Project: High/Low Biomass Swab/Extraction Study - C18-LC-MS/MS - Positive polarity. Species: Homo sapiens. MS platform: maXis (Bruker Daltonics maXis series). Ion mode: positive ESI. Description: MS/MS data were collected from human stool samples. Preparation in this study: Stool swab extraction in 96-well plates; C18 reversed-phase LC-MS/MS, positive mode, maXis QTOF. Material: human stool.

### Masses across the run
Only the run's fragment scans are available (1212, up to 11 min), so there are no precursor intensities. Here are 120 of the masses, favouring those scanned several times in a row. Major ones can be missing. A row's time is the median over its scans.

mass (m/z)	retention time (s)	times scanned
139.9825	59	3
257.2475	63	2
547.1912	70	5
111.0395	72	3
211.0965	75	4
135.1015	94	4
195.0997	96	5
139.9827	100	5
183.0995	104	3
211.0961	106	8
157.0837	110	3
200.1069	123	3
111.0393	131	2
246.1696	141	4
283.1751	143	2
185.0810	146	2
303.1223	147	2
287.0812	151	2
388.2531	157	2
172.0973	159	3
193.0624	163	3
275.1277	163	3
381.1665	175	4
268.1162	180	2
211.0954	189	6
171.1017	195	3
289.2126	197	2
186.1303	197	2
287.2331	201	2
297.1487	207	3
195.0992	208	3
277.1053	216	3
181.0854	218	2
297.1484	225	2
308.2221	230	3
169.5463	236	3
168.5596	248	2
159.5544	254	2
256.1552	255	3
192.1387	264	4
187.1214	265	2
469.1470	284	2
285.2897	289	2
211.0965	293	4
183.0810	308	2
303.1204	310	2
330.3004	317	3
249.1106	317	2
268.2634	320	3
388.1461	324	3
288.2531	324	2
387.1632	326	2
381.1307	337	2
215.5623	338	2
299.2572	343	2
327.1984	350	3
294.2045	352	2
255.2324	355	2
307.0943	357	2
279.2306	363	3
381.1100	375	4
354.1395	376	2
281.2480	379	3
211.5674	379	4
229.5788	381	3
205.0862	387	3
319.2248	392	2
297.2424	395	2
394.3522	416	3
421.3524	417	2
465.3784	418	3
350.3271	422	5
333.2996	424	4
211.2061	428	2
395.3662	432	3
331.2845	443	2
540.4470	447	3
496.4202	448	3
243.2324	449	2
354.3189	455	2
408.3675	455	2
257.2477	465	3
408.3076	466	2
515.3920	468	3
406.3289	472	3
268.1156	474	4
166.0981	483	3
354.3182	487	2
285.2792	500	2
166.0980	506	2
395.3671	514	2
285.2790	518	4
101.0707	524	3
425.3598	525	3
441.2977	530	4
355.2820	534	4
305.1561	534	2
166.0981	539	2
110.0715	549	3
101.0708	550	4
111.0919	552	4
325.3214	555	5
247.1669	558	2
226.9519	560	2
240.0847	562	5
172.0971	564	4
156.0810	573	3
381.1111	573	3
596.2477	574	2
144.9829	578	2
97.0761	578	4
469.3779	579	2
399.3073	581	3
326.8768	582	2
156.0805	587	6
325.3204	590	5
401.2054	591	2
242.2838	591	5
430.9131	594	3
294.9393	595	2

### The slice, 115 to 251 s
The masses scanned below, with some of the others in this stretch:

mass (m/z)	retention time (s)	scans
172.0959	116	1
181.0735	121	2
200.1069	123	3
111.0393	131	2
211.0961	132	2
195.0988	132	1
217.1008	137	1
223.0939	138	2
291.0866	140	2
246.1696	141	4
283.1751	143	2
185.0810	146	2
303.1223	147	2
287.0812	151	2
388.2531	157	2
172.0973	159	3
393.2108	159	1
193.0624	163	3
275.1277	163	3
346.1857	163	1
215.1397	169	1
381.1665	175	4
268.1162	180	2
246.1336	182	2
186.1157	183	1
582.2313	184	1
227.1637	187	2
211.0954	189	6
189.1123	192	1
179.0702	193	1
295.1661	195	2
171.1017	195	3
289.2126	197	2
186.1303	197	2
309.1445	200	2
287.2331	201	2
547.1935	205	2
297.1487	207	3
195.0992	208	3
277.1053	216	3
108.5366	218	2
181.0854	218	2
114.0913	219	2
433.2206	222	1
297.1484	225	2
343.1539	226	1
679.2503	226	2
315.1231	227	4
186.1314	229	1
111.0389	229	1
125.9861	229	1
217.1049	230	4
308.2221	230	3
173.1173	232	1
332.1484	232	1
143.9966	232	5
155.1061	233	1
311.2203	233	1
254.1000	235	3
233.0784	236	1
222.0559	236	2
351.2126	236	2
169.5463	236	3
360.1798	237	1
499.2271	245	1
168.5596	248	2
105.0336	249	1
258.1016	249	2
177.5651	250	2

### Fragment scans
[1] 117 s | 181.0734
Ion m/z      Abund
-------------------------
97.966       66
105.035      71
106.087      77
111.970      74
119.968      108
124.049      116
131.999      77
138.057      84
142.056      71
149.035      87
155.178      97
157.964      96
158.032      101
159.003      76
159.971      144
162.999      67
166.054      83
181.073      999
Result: Best ion formula, uncertain: C7H9N4O2+. The call may need more than this one scan.

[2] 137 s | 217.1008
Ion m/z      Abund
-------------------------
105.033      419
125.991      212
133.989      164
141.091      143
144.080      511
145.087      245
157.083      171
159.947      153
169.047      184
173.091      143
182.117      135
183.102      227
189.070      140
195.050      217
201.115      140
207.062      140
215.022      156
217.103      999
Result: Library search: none. Formula: undetermined. Losses from the precursor: C2H4 to 189.070.

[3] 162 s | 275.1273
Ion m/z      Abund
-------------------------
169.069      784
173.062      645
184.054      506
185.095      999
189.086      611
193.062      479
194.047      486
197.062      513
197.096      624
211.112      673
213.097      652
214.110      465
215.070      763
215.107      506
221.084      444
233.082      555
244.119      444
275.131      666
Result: Best ion formula, uncertain: C16H19O4+. Some main peaks are unassigned, so the spectrum may be mixed.

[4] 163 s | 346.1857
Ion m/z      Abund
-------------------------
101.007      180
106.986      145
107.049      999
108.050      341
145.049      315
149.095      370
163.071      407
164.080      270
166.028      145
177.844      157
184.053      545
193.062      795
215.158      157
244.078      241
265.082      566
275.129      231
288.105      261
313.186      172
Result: Best ion formula, uncertain: C16H28NO7+. This ion alone may not settle the call. Some main peaks are unassigned, so the spectrum may be mixed.

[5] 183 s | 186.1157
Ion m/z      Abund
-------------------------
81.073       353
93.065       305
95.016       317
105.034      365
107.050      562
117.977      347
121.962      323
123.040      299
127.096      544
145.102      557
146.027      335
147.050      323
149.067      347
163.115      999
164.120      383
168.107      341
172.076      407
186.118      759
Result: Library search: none. Formula: undetermined.

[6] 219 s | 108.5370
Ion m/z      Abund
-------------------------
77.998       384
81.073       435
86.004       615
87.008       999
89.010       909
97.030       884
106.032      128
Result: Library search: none. Formula: undetermined.

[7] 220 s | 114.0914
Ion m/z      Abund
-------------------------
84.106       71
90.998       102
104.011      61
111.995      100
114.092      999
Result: Best ion formula, uncertain: C6H12NO+.

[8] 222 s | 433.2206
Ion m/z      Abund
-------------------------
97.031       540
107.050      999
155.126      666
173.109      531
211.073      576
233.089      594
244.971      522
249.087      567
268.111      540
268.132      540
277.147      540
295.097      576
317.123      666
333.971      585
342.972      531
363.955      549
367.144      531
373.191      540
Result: Best ion formula, uncertain: C24H33O7+. This scan alone may not settle the call. Some main peaks are unassigned, so the spectrum may be mixed.

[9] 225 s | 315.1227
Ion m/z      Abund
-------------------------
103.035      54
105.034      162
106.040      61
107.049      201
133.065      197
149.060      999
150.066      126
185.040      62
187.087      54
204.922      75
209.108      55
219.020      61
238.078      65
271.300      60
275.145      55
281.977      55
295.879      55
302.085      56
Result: C18H19O5+; most likely C18H18O5 as [M+H]+. No structure assigned.
Peak assignments:
m/z 149.060 C9H9O2+
m/z 133.065 C9H9O+
m/z 107.049 C7H7O+
m/z 105.034 C7H5O+
Chance of each structure for C18H18O5 [M+H]+:
Diethylene glycol dibenzoate, O=C(OCCOCCOC(=O)c1ccccc1)c1ccccc1 0.31
2,2'-[Oxybis(2,1-ethanediyloxy)]dibenzaldehyde, O=Cc1ccccc1OCCOCCOc1ccccc1C=O 0.04
other 0.65

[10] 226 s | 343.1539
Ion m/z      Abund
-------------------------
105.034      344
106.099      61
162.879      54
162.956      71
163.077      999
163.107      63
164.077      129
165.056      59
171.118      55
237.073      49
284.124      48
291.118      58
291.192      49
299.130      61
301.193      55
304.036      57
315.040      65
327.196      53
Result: Tentatively Di(propylene glycol) dibenzoate, CC(COCC(C)OC(=O)c1ccccc1)OC(=O)c1ccccc1 (C20H22O5, [M+H]+). Likely class: Benzene and substituted derivatives.
Peak assignments:
m/z 299.130 C18H19O4+ loss of C2H4O
m/z 171.118 C13H15+
m/z 165.056 C9H9O3+
m/z 163.077 C10H11O2+
m/z 105.034 C7H5O+
Chance of each structure for C20H22O5 [M+H]+:
Di(propylene glycol) dibenzoate, CC(COCC(C)OC(=O)c1ccccc1)OC(=O)c1ccccc1 0.54
2-(2-benzoyloxypropoxy)propyl benzoate, CC(COC(=O)c1ccccc1)OCC(C)OC(=O)c1ccccc1 0.08
3-(3-benzoyloxypropoxy)propyl benzoate, O=C(OCCCOCCCOC(=O)c1ccccc1)c1ccccc1 0.05
other 0.33

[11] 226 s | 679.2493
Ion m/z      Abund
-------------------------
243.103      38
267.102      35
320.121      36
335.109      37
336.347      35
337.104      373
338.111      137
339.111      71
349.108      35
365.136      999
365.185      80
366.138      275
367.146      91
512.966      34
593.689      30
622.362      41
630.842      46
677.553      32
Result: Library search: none. Tentative formulas, best first: C33H40N2NaO12+ 0.09.

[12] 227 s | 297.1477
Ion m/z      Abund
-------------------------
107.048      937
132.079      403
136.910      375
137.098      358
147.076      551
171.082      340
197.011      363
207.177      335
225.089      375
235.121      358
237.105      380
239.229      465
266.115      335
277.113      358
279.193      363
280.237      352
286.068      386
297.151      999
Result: Best ion formula, uncertain: C19H21O3+. This scan alone may not settle the call. Some main peaks are unassigned, so the spectrum may be mixed.

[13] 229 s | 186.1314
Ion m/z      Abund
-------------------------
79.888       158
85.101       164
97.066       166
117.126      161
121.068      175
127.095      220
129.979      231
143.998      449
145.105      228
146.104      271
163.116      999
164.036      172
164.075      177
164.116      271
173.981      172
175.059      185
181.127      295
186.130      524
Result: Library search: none. Formula: undetermined. By mass alone: 85.101 C6H13+.

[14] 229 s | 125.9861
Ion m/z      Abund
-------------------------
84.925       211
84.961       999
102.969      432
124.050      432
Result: Likely inorganic or metal-containing ion. This scan alone may not settle the call.

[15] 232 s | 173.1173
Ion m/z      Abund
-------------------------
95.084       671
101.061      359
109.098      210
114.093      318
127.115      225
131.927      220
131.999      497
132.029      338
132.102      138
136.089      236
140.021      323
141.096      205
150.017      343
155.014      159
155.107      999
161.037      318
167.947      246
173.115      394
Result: Best ion formula, uncertain: C9H17O3+.

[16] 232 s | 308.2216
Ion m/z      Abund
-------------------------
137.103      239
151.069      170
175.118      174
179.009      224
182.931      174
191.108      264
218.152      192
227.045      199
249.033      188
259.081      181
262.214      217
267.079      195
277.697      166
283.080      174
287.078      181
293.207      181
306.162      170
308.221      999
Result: Best ion formula, uncertain: C18H30NO3+. Some main peaks are unassigned, so the spectrum may be mixed.

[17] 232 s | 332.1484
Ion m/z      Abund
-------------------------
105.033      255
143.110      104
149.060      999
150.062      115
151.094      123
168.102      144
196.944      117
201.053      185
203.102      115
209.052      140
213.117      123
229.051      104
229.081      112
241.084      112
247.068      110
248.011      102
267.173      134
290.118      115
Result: Best ion formula, uncertain: C18H22NO5+. This scan alone may not settle the call.
Peak assignments:
m/z 241.084 C15H13O3+ loss of C3H9NO2
m/z 229.051 C13H9O4+
m/z 168.102 C9H14NO2+
m/z 149.060 C9H9O2+
m/z 105.033 C7H5O+
Chance of each structure for C18H18O5 [M+NH4]+:
Diethylene glycol dibenzoate, O=C(OCCOCCOC(=O)c1ccccc1)c1ccccc1 0.25
other 0.75

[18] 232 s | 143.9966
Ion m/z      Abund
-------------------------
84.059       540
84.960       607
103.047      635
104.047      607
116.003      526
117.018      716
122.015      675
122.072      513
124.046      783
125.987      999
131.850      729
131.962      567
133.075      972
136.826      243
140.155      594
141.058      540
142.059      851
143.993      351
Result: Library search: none. Formula: undetermined. Losses from the precursor: H2O to 125.987, CO to 116.003.

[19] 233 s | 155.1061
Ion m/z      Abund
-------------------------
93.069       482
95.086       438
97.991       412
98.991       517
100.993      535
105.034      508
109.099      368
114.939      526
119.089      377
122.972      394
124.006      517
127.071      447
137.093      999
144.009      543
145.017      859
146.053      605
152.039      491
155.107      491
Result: Best ion formula, uncertain: C9H15O2+. Some main peaks are unassigned, so the spectrum may be mixed.

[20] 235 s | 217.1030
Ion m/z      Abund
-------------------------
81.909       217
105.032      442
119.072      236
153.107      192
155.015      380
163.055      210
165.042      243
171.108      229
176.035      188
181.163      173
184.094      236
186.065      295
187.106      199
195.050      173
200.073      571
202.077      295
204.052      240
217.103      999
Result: Composition C9H17N2O2S+; not identified further. This scan alone may not settle the call.

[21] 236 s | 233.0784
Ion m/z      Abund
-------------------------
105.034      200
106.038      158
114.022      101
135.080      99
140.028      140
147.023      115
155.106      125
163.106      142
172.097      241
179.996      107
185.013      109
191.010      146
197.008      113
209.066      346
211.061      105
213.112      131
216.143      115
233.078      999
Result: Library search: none. Formula: undetermined.

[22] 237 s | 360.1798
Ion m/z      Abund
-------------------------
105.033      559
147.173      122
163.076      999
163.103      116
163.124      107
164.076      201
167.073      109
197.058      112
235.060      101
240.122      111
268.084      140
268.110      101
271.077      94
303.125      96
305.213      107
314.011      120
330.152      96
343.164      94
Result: Best ion formula, uncertain: C20H26NO5+.
Peak assignments:
m/z 240.122 C12H18NO4+
m/z 235.060 C12H11O5+
m/z 197.058 C13H9O2+
m/z 163.076 C10H11O2+
m/z 105.033 C7H5O+

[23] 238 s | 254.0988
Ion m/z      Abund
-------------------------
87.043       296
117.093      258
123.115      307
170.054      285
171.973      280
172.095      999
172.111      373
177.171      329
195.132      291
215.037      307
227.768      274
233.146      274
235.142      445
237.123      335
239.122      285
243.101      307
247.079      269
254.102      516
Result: Best ion formula, uncertain: C10H17NNaO5+. This scan alone may not settle the call. Some main peaks are unassigned, so the spectrum may be mixed.

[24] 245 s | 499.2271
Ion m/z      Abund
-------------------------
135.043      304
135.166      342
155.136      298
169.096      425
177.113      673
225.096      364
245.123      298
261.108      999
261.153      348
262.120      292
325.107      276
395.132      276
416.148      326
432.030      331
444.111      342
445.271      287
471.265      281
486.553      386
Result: Best ion formula, uncertain: C26H36NaO8+. This ion alone may not settle the call. Some main peaks are unassigned, so the spectrum may be mixed.

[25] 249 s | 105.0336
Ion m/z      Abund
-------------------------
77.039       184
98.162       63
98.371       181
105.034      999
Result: Composition C7H5O+; not identified further. This scan alone may not settle the call.

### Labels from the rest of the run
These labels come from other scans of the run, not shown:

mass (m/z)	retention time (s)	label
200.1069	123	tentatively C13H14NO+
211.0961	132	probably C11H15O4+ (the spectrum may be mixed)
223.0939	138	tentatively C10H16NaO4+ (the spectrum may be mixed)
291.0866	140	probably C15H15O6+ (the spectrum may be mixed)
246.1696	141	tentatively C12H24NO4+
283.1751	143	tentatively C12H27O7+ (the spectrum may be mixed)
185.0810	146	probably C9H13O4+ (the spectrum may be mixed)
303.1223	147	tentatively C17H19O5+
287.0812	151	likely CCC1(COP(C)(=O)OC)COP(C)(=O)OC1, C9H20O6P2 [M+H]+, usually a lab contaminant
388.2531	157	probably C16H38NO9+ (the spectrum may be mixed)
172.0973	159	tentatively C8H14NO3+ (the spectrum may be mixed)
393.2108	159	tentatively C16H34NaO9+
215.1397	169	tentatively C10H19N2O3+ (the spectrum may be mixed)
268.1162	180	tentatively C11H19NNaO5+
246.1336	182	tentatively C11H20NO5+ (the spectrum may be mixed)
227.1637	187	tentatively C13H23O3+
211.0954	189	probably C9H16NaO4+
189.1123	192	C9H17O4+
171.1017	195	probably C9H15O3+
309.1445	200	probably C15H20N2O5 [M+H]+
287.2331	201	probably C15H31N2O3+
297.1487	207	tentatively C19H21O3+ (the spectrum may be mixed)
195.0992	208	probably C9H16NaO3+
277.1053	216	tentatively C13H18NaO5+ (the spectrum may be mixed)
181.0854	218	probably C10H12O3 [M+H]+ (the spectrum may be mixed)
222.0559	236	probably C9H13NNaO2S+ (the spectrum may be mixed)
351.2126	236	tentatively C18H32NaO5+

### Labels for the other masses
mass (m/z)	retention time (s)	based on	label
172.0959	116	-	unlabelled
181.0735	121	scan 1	tentatively C7H9N4O2+
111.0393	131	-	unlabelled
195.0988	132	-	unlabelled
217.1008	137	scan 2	unlabelled
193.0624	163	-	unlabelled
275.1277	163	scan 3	tentatively C16H19O4+ (the spectrum may be mixed)
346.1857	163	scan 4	tentatively C16H28NO7+ (the spectrum may be mixed)
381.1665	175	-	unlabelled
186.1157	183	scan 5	unlabelled
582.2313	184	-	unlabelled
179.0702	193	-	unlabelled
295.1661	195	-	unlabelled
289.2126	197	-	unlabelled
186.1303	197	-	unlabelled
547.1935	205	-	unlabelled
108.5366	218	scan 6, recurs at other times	unlabelled (perhaps background, or a peak's tail)
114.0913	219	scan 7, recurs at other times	tentatively C6H12NO+ (perhaps background, or a peak's tail)
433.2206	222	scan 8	tentatively C24H33O7+ (the spectrum may be mixed)
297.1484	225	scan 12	tentatively C19H21O3+ (the spectrum may be mixed)
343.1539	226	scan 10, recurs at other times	tentatively Di(propylene glycol) dibenzoate, C20H22O5 [M+H]+, usually a lab contaminant (perhaps background, or a peak's tail)
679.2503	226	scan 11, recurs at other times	unlabelled (perhaps background, or a peak's tail)
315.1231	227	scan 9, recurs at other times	probably C18H18O5 [M+H]+ (perhaps background, or a peak's tail)
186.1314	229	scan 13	unlabelled
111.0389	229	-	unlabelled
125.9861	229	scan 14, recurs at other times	probably an inorganic or metal-containing ion (perhaps background, or a peak's tail)
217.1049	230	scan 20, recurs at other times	probably C9H17N2O2S+ (perhaps background, or a peak's tail)
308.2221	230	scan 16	tentatively C18H30NO3+ (the spectrum may be mixed)
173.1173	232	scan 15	tentatively C9H17O3+
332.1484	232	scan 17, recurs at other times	tentatively C18H22NO5+ (perhaps background, or a peak's tail)
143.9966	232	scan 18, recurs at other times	unlabelled (perhaps background, or a peak's tail)
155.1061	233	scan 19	tentatively C9H15O2+ (the spectrum may be mixed)
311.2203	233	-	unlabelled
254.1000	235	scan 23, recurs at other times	tentatively C10H17NNaO5+ (the spectrum may be mixed) (perhaps background, or a peak's tail)
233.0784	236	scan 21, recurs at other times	unlabelled (perhaps background, or a peak's tail)
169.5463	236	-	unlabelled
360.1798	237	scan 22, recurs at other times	tentatively C20H26NO5+ (perhaps background, or a peak's tail)
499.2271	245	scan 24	tentatively C26H36NaO8+ (the spectrum may be mixed)
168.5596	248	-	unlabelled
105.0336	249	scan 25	probably C7H5O+
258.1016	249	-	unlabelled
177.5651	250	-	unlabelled